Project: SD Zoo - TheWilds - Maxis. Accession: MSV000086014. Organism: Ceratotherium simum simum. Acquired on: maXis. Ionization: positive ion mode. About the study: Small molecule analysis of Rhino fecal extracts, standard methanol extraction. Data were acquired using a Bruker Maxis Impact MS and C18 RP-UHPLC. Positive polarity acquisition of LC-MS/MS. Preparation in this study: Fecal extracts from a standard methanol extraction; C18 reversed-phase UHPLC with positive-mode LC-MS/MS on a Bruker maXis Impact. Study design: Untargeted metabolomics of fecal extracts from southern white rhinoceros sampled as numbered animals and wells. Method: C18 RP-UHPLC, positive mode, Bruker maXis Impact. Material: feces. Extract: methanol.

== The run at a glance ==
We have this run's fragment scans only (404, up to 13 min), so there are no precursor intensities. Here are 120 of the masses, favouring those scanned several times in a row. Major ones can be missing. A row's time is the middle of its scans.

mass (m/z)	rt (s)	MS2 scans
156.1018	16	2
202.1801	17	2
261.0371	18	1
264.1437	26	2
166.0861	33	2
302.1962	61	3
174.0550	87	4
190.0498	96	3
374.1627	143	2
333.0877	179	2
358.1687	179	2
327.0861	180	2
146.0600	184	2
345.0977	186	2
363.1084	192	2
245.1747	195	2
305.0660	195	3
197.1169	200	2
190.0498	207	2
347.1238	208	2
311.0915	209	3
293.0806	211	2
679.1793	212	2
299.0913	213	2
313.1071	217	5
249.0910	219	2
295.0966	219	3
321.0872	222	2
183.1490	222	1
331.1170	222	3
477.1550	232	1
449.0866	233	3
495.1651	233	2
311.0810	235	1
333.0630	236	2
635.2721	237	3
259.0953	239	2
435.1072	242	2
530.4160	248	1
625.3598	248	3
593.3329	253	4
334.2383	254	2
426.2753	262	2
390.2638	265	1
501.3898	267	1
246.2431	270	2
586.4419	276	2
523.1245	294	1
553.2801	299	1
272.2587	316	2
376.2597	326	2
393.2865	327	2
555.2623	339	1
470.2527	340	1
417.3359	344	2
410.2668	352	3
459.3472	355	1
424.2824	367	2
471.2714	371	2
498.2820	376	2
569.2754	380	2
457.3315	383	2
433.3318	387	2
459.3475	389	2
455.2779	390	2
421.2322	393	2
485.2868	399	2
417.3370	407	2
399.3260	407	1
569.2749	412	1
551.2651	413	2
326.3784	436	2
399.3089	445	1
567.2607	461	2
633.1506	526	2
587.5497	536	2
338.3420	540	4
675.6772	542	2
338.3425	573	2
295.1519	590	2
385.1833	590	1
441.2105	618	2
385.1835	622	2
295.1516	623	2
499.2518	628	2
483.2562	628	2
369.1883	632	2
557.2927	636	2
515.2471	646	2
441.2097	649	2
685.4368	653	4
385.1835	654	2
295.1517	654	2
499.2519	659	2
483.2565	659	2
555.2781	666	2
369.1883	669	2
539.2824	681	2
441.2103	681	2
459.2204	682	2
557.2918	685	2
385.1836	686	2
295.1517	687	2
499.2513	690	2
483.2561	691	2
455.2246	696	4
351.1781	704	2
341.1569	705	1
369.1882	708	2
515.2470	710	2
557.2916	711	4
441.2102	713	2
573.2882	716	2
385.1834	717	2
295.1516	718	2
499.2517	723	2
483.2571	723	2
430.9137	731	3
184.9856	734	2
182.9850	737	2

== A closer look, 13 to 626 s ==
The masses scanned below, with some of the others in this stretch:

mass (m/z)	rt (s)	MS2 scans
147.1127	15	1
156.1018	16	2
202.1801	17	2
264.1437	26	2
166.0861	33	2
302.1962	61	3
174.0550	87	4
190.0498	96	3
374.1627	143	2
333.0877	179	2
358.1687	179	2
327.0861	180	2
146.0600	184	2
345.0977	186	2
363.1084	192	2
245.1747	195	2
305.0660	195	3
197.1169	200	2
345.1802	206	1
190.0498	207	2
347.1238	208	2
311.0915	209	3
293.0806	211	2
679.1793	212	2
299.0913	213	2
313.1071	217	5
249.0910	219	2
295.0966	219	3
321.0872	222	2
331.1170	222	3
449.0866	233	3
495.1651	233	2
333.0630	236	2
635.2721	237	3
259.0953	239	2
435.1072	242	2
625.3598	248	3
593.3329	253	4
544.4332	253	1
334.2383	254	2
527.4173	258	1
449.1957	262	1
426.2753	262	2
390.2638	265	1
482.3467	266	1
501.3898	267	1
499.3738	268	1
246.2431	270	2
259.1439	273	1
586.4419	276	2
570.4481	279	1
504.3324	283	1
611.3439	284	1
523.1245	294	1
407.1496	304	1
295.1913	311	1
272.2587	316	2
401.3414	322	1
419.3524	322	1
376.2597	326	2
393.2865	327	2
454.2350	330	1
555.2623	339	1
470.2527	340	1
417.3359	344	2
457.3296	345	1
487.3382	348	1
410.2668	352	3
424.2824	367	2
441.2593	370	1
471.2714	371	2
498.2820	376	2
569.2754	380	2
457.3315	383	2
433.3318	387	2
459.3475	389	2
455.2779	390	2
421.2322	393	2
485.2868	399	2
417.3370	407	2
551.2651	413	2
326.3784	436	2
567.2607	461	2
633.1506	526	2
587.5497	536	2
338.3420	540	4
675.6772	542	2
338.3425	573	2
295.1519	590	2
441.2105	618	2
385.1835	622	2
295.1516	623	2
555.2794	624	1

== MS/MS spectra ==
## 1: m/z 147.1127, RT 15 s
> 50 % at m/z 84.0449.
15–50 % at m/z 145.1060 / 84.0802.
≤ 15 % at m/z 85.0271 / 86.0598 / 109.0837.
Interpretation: The ion is C6H15N2O2+.
Fragment ions: m/z 84.0449 C4H6NO+ | m/z 84.0802 C5H10N+ | m/z 86.0598 C4H8NO+

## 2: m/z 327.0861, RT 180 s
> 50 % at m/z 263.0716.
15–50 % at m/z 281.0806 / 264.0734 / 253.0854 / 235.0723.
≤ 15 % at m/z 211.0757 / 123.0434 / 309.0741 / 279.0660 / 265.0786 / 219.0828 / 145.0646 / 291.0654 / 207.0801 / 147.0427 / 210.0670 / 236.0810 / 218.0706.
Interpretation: Likely formula C18H14O6 ([M+H]+, ion C18H15O6+).
Fragment ions: m/z 145.0646 C10H9O+ | m/z 207.0801 C15H11O+ | m/z 211.0757 C14H11O2+ | m/z 253.0854 C16H13O3+ | m/z 263.0716 C17H11O3+ | m/z 279.0660 C17H11O4+ | m/z 281.0806 C17H13O4+ | m/z 291.0654 C18H11O4+ | m/z 309.0741 C18H13O5+

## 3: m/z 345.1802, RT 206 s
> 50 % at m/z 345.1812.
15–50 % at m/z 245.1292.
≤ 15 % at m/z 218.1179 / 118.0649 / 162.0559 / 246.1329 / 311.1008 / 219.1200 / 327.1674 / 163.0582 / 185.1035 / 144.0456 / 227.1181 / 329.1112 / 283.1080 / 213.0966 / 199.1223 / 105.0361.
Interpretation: Ion formula probably C19H25N2O4+.
Fragment ions: m/z 118.0649 C8H8N+ | m/z 162.0559 C9H8NO2+ | m/z 199.1223 C13H15N2+ | m/z 218.1179 C13H16NO2+ | m/z 227.1181 C14H15N2O+ | m/z 245.1292 C14H17N2O2+ | m/z 283.1080 C16H15N2O3+ | m/z 345.1812 precursor

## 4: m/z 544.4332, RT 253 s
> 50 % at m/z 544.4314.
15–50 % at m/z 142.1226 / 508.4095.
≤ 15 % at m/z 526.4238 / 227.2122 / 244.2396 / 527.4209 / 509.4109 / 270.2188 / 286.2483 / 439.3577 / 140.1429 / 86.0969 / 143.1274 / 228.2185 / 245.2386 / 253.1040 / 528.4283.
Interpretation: Mass differences fit H2O to 526.4238. Small ions: 140.1429 C9H18N+, 86.0969 C5H12N+. Ranked ion formulas (unconfirmed): C29H58N3O6+ 0.41.

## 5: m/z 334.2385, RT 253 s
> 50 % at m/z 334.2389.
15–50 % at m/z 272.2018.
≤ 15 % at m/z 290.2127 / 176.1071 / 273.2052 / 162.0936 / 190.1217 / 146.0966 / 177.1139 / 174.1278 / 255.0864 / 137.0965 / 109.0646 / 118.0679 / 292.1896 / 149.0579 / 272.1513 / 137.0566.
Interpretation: Likely formula C20H31NO3 ([M+H]+, ion C20H32NO3+).
Fragment ions: m/z 109.0646 C7H9O+ | m/z 137.0965 C9H13O+ | m/z 146.0966 C10H12N+ | m/z 174.1278 C12H16N+ | m/z 176.1071 C11H14NO+ | m/z 190.1217 C12H16NO+ | m/z 272.2018 C18H26NO+ | m/z 290.2127 C18H28NO2+ | m/z 292.1896 C17H26NO3+ | m/z 334.2389 precursor

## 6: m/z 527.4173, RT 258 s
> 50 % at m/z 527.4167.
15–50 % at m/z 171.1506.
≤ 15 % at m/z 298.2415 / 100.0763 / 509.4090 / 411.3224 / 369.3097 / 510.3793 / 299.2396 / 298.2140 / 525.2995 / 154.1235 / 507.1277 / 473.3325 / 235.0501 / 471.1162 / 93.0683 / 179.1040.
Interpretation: The ion is C28H55N4O5+. This scan alone may not settle the call.

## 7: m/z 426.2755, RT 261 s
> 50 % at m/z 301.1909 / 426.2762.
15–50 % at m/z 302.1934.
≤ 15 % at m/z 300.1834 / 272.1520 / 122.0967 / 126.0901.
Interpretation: Ion formula probably C25H36N3O3+.
Fragment ions: m/z 122.0967 C8H12N+ | m/z 272.1520 C16H20N2O2+• | m/z 300.1834 C18H24N2O2+• | m/z 301.1909 C18H25N2O2+ | m/z 426.2762 precursor

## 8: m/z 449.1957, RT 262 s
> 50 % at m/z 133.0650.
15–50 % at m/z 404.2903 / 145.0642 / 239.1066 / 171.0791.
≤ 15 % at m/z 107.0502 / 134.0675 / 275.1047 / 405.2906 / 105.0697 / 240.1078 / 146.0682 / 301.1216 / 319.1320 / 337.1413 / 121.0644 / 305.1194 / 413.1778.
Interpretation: Likely formula C27H28O6 ([M+H]+, ion C27H29O6+). This scan alone may not settle the call.
Fragment ions: m/z 105.0697 C8H9+ | m/z 121.0644 C8H9O+ | m/z 133.0650 C9H9O+ | m/z 145.0642 C10H9O+ | m/z 239.1066 C16H15O2+ | m/z 301.1216 C21H17O2+ | m/z 319.1320 C21H19O3+

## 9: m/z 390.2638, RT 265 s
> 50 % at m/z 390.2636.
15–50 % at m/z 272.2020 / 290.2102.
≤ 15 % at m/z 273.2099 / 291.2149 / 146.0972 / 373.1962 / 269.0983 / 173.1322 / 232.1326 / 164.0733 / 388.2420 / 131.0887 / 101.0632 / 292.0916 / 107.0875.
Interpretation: Likely formula C23H35NO4 ([M+H]+, ion C23H36NO4+).
Fragment ions: m/z 146.0972 C10H12N+ | m/z 173.1322 C13H17+ | m/z 232.1326 C14H18NO2+ | m/z 272.2020 C18H26NO+ | m/z 273.2099 C18H27NO+• | m/z 290.2102 C18H28NO2+ | m/z 390.2636 precursor

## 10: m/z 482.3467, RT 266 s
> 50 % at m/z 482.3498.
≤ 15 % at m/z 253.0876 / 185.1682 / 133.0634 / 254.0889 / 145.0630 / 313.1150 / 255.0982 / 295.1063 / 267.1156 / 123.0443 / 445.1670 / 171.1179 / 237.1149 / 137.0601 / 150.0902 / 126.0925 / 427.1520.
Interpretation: Ion formula probably C27H48NO6+. This ion alone may not settle the call.

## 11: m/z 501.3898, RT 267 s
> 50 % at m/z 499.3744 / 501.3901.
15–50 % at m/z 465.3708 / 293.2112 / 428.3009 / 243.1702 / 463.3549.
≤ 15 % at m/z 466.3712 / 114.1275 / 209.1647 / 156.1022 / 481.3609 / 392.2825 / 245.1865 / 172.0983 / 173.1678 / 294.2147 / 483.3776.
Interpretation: Mass differences fit 2 H2O to 465.3708. Ranked ion formulas (unconfirmed): C27H53N2O6+ 0.54. If right, neutral C27H52N2O6, [M+H]+. Assuming C27H53N2O6+: peaks explained: 483.3776 C27H51N2O5+, 465.3708 C27H49N2O4+, 428.3009 C23H42NO6+, 245.1865 C12H25N2O3+, 243.1702 C12H23N2O3+, 209.1647 C12H21N2O+, 156.1022 C8H14NO2+, 114.1275 C7H16N+.

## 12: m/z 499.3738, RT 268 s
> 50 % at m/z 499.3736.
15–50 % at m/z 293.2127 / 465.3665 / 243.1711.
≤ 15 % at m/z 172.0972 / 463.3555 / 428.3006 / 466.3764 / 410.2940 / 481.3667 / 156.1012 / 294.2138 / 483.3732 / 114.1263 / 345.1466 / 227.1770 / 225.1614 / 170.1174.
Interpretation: Ion formula probably C27H51N2O6+.

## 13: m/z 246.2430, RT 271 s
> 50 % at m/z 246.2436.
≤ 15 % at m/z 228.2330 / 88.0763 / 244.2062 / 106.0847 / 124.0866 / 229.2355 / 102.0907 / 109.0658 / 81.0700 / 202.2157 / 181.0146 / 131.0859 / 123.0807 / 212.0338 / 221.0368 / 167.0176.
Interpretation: The ion is C14H32NO2+. This scan alone may not settle the call.

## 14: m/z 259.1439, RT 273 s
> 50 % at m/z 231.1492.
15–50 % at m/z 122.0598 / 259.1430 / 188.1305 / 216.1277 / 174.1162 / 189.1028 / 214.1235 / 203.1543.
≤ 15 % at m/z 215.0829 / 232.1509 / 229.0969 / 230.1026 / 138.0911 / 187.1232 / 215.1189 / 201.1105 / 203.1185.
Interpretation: Likely formula C15H18N2O2 ([M+H]+, ion C15H19N2O2+).
Fragment ions: m/z 122.0598 C7H8NO+ | m/z 138.0911 C8H12NO+ | m/z 174.1162 C11H14N2+• | m/z 187.1232 C12H15N2+ | m/z 188.1305 C12H16N2+• | m/z 189.1028 C11H13N2O+ | m/z 203.1185 C12H15N2O+ | m/z 203.1543 C13H19N2+ | m/z 214.1235 C14H16NO+ | m/z 215.0829 C12H11N2O2+ | m/z 215.1189 C13H15N2O+ | m/z 229.0969 C13H13N2O2+ | m/z 231.1492 C14H19N2O+ | m/z 259.1430 precursor
Structure candidates for C15H18N2O2 [M+H]+, most likely first: 0.14 CCC1=C(C)C(=O)NC1=Cc1[nH]c(C=O)c(C)c1C | 0.86 not listed

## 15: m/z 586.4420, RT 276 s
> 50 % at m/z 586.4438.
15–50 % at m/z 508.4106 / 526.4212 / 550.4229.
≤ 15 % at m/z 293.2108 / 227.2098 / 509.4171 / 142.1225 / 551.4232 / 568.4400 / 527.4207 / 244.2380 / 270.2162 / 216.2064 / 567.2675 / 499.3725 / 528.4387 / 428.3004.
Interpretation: Ion formula probably C31H60N3O7+.
Fragment ions: m/z 142.1225 C8H16NO+ | m/z 216.2064 C11H26N3O+ | m/z 244.2380 C13H30N3O+ | m/z 270.2162 C14H28N3O2+ | m/z 293.2108 C18H29O3+ | m/z 428.3004 C23H42NO6+ | m/z 499.3725 C27H51N2O6+ | m/z 508.4106 C29H54N3O4+ | m/z 526.4212 C29H56N3O5+ | m/z 528.4387 C29H58N3O5+ | m/z 550.4229 C31H56N3O5+ | m/z 586.4438 precursor

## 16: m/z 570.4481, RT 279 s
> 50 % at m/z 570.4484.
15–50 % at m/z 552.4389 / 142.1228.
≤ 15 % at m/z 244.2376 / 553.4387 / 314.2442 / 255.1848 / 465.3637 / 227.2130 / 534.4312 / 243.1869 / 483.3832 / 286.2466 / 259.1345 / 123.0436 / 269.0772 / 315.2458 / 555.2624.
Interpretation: Ion formula probably C31H60N3O6+.
Fragment ions: m/z 142.1228 C8H16NO+ | m/z 227.2130 C13H27N2O+ | m/z 243.1869 C16H23N2+ | m/z 244.2376 C13H30N3O+ | m/z 255.1848 C17H23N2+ | m/z 259.1345 C16H19O3+ | m/z 314.2442 C16H32N3O3+ | m/z 552.4389 C31H58N3O5+ | m/z 570.4484 precursor

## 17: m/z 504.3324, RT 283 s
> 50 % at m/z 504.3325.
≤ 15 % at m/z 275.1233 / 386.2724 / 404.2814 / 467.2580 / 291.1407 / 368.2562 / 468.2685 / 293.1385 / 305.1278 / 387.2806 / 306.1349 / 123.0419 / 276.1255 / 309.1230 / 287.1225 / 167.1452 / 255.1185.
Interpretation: Ion formula probably C29H46NO6+. This scan alone may not settle the call.

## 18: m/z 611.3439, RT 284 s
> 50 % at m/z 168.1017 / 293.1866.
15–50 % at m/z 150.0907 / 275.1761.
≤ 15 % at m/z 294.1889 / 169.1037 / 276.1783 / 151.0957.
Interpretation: Ion formula probably C33H47N4O7+.
Fragment ions: m/z 150.0907 C9H12NO+ | m/z 168.1017 C9H14NO2+ | m/z 275.1761 C16H23N2O2+ | m/z 293.1866 C16H25N2O3+

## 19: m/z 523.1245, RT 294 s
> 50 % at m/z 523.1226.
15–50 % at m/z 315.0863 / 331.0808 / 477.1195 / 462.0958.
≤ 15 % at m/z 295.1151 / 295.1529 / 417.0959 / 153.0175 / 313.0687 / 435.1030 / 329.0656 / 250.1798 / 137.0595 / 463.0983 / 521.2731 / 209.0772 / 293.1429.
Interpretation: The ion is C27H23O11+. This scan alone may not settle the call.

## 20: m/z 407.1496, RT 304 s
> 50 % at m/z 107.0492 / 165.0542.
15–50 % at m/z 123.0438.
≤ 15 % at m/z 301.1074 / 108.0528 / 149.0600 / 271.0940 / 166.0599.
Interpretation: Likely formula C24H22O6 ([M+H]+, ion C24H23O6+).
Fragment ions: m/z 107.0492 C7H7O+ | m/z 149.0600 C9H9O2+ | m/z 165.0542 C9H9O3+ | m/z 301.1074 C17H17O5+

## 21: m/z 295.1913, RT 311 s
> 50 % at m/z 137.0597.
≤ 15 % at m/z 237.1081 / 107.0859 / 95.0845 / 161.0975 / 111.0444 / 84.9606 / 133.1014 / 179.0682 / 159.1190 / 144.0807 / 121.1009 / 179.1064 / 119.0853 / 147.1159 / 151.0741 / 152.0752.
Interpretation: Likely formula C17H26O4 ([M+H]+, ion C17H27O4+).
Fragment ions: m/z 107.0859 C8H11+ | m/z 111.0444 C6H7O2+ | m/z 119.0853 C9H11+ | m/z 121.1009 C9H13+ | m/z 133.1014 C10H13+ | m/z 147.1159 C11H15+ | m/z 179.1064 C11H15O2+

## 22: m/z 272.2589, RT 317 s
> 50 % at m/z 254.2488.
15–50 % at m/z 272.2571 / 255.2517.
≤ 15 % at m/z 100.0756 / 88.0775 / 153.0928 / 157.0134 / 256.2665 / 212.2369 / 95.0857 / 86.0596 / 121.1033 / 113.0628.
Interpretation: Likely formula C16H33NO2 ([M+H]+, ion C16H34NO2+).
Fragment ions: m/z 86.0596 C4H8NO+ | m/z 95.0857 C7H11+ | m/z 100.0756 C5H10NO+ | m/z 212.2369 C14H30N+ | m/z 254.2488 C16H32NO+ | m/z 272.2571 precursor
Structure candidates for C16H33NO2 [M+H]+, most likely first: 0.11 CCCCCCCCCCCCN1CCOC(O)C1 (in silico) | 0.89 not listed

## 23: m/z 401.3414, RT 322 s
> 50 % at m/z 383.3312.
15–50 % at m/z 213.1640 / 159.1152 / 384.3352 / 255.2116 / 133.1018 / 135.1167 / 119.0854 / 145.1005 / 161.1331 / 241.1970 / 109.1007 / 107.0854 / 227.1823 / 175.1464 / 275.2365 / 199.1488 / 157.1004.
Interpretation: The ion is C27H45O2+. Likely class: Steroids and steroid derivatives.
Fragment ions: m/z 107.0854 C8H11+ | m/z 109.1007 C8H13+ | m/z 119.0854 C9H11+ | m/z 133.1018 C10H13+ | m/z 135.1167 C10H15+ | m/z 145.1005 C11H13+ | m/z 157.1004 C12H13+ | m/z 161.1331 C12H17+ | m/z 199.1488 C15H19+ | m/z 213.1640 C16H21+ | m/z 255.2116 C19H27+ | m/z 275.2365 C19H31O+ | m/z 383.3312 C27H43O+
Structure candidates, most likely first: 0.10 5beta-cholestane-3alpha,7alpha,12alpha,26-tetrol, CC(CO)CCCC(C)C1CCC2C3C(O)CC4CC(O)CCC4(C)C3CC(O)C12C as [M+H-2H2O]+ | 0.09 CC(CO)CCCC(C)C1(C)CCC2=C1CCC1C2CC=C2CC(O)CCC21C as [M+H]+ | 0.09 C=C1CCC(O)CC1=CC=C1CCCC2(C)C1CCC2C(C)CCCC(C)CO as [M+H]+ | 0.08 Colestolone, CC(C)CCCC(C)C1CC(=O)C2=C3CCC4CC(O)CCC4(C)C3CCC21C as [M+H]+ | 0.07 27alpha-Hydroxy-8-dehydrocholesterol, CC(CO)CCCC(C)C1CCC2C3=C(CCC21C)C1(C)CCC(O)CC1=CC3 as [M+H]+ | 0.57 not listed

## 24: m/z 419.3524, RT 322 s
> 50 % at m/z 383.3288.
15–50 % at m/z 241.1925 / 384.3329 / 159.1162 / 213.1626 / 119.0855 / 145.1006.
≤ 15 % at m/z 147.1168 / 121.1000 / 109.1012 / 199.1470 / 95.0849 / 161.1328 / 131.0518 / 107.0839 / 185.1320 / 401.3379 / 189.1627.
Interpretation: The ion is C27H47O3+.
Fragment ions: m/z 95.0849 C7H11+ | m/z 109.1012 C8H13+ | m/z 119.0855 C9H11+ | m/z 145.1006 C11H13+ | m/z 147.1168 C11H15+ | m/z 159.1162 C12H15+ | m/z 161.1328 C12H17+ | m/z 185.1320 C14H17+ | m/z 199.1470 C15H19+ | m/z 213.1626 C16H21+ | m/z 383.3288 C27H43O+

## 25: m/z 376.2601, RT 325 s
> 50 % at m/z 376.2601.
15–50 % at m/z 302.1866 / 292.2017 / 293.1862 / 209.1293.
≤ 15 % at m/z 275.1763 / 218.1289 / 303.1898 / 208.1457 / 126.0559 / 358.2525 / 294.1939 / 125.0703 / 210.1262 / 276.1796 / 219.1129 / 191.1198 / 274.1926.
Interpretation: Likely CC(C)(C)C(=O)Nc1cc(NC(=O)C(C)(C)C)cc(NC(=O)C(C)(C)C)c1 (C21H33N3O3, [M+H]+). Likely class: Benzene and substituted derivatives.
Fragment ions: m/z 125.0703 C6H9N2O+ | m/z 126.0559 C6H8NO2+ | m/z 209.1293 C11H17N2O2+ | m/z 218.1289 C12H16N3O+ | m/z 219.1129 C12H15N2O2+ | m/z 275.1763 C16H23N2O2+ (piece *c1cc(NC(=O)C(C)(C)C)cc(NC(=O)C(C)(C)C)c1) | m/z 292.2017 C16H26N3O2+ (piece *Nc1cc(NC(=O)C(C)(C)C)cc(NC(=O)C(C)(C)C)c1) | m/z 293.1862 C16H25N2O3+ | m/z 302.1866 C17H24N3O2+ | m/z 376.2601 precursor
Structure candidates for C21H33N3O3 [M+H]+, most likely first: 0.71 CC(C)(C)C(=O)Nc1cc(NC(=O)C(C)(C)C)cc(NC(=O)C(C)(C)C)c1 | 0.29 not listed

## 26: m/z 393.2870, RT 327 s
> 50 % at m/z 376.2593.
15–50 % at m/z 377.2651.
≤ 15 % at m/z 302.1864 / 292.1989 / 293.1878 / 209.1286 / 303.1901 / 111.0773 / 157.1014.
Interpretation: Appears at about the same time as scan 25, and the two masses fit one molecule, C21H33N3O3, as [M+H]+ there and [M+NH4]+ here. Tentatively CC(C)(C)C(=O)Nc1cc(NC(=O)C(C)(C)C)cc(NC(=O)C(C)(C)C)c1 (C21H33N3O3, [M+NH4]+). Likely class: Benzene and substituted derivatives.
Fragment ions: m/z 157.1014 C12H13+ | m/z 209.1286 C11H17N2O2+ | m/z 293.1878 C16H25N2O3+ | m/z 302.1864 C19H26O3+• | m/z 376.2593 C21H34N3O3+
Structure candidates for C21H33N3O3 [M+NH4]+, most likely first: 0.65 CC(C)(C)C(=O)Nc1cc(NC(=O)C(C)(C)C)cc(NC(=O)C(C)(C)C)c1 | 0.05 N-[3,5-bis(2-methylbutanoylamino)phenyl]-2-methylbutanamide, CCC(C)C(=O)Nc1cc(NC(=O)C(C)CC)cc(NC(=O)C(C)CC)c1 | 0.30 not listed

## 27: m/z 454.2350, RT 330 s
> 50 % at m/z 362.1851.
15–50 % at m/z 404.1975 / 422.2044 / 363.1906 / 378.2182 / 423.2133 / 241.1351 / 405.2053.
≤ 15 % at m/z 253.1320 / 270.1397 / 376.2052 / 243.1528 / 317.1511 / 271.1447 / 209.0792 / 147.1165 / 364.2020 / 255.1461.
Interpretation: Small ions: 147.1165 C11H15+.

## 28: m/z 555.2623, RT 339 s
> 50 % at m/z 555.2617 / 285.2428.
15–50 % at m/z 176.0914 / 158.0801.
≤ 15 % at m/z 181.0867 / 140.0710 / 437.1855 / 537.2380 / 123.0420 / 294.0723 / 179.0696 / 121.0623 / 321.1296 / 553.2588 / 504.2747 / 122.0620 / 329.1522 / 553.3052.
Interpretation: Small ions: 140.0710 C7H10NO2+.

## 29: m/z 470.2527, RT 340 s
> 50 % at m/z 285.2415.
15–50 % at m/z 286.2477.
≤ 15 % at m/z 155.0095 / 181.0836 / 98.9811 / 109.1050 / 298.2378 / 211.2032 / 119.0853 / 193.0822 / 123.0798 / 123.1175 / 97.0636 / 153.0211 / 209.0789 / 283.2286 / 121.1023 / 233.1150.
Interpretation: The ion is C20H41NO9P+. Likely class: Glycerophospholipids.
Fragment ions: m/z 119.0853 C9H11+ | m/z 123.0798 C8H11O+ | m/z 123.1175 C9H15+ | m/z 155.0095 C3H8O5P+ | m/z 283.2286 C17H31O3+ | m/z 285.2415 C17H33O3+ | m/z 298.2378 C17H32NO3+

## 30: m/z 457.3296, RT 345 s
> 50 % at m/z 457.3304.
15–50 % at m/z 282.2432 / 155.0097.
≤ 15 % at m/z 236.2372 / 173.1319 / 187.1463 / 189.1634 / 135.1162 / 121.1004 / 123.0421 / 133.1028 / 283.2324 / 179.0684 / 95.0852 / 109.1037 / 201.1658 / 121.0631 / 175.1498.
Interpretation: Ion formula probably C29H45O4+.

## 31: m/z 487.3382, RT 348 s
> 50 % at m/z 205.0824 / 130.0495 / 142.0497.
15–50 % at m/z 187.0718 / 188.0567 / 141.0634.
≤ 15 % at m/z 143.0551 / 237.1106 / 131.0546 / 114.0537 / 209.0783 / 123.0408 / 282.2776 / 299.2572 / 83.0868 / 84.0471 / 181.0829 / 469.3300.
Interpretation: Likely formula C25H46N2O7 ([M+H]+, ion C25H47N2O7+).
Fragment ions: m/z 130.0495 C5H8NO3+ | m/z 142.0497 C6H8NO3+ | m/z 181.0829 C5H13N2O5+ | m/z 187.0718 C7H11N2O4+ | m/z 205.0824 C7H13N2O5+ | m/z 282.2776 C18H36NO+ | m/z 299.2572 C18H35O3+ | m/z 469.3300 C25H45N2O6+
Structure candidates for C25H46N2O7 [M+H]+, most likely first: 0.17 CCCCCCC(O)CCCCCCCCCCC(=O)NC(CCC(=O)NCC(=O)O)C(=O)O (in silico) | 0.83 not listed

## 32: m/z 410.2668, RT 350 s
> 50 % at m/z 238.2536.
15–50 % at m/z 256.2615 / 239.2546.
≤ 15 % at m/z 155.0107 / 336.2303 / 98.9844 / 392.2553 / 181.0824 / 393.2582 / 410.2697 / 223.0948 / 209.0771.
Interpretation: Likely formula C19H40NO6P ([M+H]+, ion C19H41NO6P+). This scan alone may not settle the call.
Fragment ions: m/z 98.9844 H4O4P+ | m/z 155.0107 C3H8O5P+ | m/z 238.2536 C16H32N+ | m/z 336.2303 C16H35NO4P+ | m/z 392.2553 C19H39NO5P+ | m/z 410.2697 precursor

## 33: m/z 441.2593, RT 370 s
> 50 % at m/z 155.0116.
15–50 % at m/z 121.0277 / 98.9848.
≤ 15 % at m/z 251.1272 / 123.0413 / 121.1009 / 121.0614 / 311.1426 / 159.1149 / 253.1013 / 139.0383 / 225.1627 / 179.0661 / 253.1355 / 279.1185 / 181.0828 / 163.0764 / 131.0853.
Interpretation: Ion formula probably C20H42O8P+. This scan alone may not settle the call.

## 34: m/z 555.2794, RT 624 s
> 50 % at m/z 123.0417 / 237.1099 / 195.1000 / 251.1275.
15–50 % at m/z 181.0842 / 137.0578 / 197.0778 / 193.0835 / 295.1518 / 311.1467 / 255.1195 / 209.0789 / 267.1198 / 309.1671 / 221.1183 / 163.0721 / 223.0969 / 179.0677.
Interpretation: Ranked ion formulas (unconfirmed): C26H44NaO11+ 0.10.

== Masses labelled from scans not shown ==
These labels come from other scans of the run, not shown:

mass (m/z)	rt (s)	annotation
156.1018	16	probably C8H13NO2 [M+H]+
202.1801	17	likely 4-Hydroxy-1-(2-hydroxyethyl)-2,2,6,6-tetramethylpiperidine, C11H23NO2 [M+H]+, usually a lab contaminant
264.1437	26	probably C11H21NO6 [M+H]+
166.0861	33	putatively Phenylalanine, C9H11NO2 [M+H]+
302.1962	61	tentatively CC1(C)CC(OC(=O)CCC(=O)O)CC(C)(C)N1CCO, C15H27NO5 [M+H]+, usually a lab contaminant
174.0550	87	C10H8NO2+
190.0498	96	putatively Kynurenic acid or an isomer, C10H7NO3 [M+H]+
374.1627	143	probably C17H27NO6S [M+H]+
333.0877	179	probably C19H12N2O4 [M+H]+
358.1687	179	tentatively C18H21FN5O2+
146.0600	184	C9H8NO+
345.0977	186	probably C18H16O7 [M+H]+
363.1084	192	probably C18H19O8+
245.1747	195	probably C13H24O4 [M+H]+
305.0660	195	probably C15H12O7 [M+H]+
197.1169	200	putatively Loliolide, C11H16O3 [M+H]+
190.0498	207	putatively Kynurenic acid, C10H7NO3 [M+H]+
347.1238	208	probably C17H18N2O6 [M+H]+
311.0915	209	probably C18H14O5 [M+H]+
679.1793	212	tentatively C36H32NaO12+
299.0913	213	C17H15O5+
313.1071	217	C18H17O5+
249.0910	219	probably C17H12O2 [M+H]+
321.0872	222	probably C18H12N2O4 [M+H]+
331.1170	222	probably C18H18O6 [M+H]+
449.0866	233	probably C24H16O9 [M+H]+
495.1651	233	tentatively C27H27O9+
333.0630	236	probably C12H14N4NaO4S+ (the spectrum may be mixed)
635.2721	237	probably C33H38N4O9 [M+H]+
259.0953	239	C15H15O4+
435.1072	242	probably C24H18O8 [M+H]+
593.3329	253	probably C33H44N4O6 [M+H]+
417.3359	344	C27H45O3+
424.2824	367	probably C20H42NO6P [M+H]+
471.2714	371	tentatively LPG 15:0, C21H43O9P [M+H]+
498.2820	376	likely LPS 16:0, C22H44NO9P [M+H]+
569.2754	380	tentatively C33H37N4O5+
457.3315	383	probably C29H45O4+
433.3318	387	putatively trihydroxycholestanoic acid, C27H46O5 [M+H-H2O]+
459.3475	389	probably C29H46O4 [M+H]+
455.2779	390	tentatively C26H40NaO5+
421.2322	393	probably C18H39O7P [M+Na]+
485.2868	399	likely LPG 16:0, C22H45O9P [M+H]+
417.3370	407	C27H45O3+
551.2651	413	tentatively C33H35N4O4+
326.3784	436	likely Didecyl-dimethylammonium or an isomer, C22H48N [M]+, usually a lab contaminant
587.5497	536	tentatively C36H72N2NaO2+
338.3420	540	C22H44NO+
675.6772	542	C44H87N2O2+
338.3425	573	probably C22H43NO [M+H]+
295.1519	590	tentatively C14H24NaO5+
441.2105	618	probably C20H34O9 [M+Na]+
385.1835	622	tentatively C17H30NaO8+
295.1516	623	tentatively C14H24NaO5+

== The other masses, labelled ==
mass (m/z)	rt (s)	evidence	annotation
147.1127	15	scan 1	C6H15N2O2+
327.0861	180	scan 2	probably C18H14O6 [M+H]+
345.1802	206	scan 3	tentatively C19H25N2O4+
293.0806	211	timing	probably [M+H-H2O]+ of the molecule that gives 311.0915 (C18H14O5)
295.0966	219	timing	probably [M+H-2H2O]+ of the molecule that gives 331.1170 (C18H18O6)
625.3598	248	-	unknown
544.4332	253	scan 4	unknown
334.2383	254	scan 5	probably C20H31NO3 [M+H]+
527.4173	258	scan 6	probably C28H55N4O5+
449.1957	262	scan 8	probably C27H28O6 [M+H]+
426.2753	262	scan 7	tentatively C25H36N3O3+
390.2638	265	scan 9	probably C23H35NO4 [M+H]+
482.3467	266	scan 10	tentatively C27H48NO6+
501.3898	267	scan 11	unknown
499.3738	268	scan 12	tentatively C27H51N2O6+
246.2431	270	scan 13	probably C14H32NO2+
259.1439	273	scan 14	probably C15H18N2O2 [M+H]+
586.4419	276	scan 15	tentatively C31H60N3O7+
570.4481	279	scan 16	tentatively C31H60N3O6+
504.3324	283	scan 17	tentatively C29H46NO6+
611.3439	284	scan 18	tentatively C33H47N4O7+
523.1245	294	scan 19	probably C27H23O11+
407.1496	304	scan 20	probably C24H22O6 [M+H]+
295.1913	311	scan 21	probably C17H26O4 [M+H]+
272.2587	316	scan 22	probably C16H33NO2 [M+H]+
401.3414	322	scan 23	C27H45O2+
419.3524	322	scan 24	C27H47O3+
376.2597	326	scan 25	likely CC(C)(C)C(=O)Nc1cc(NC(=O)C(C)(C)C)cc(NC(=O)C(C)(C)C)c1, C21H33N3O3 [M+H]+, usually a lab contaminant
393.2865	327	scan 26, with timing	probably [M+NH4]+ of the molecule that gives 376.2597 (C21H33N3O3), usually a lab contaminant
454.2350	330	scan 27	unknown
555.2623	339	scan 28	unknown
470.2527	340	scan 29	C20H41NO9P+
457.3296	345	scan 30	tentatively C29H45O4+
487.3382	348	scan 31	probably C25H46N2O7 [M+H]+
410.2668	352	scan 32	probably C19H40NO6P [M+H]+
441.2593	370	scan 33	tentatively C20H42O8P+
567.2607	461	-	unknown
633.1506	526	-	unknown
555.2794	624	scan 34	unknown

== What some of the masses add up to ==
- At 209 s, 2 masses probably come from one molecule, C18H14O5: 311.0915 [M+H]+ and 293.0806 [M+H-H2O]+.
- At 222 s, 2 masses probably come from one molecule, C18H18O6: 331.1170 [M+H]+ and 295.0966 [M+H-2H2O]+.
- At 326 s, 2 masses probably come from one molecule, likely CC(C)(C)C(=O)Nc1cc(NC(=O)C(C)(C)C)cc(NC(=O)C(C)(C)C)c1 (C21H33N3O3), usually a lab contaminant: 376.2597 [M+H]+ and 393.2865 [M+NH4]+.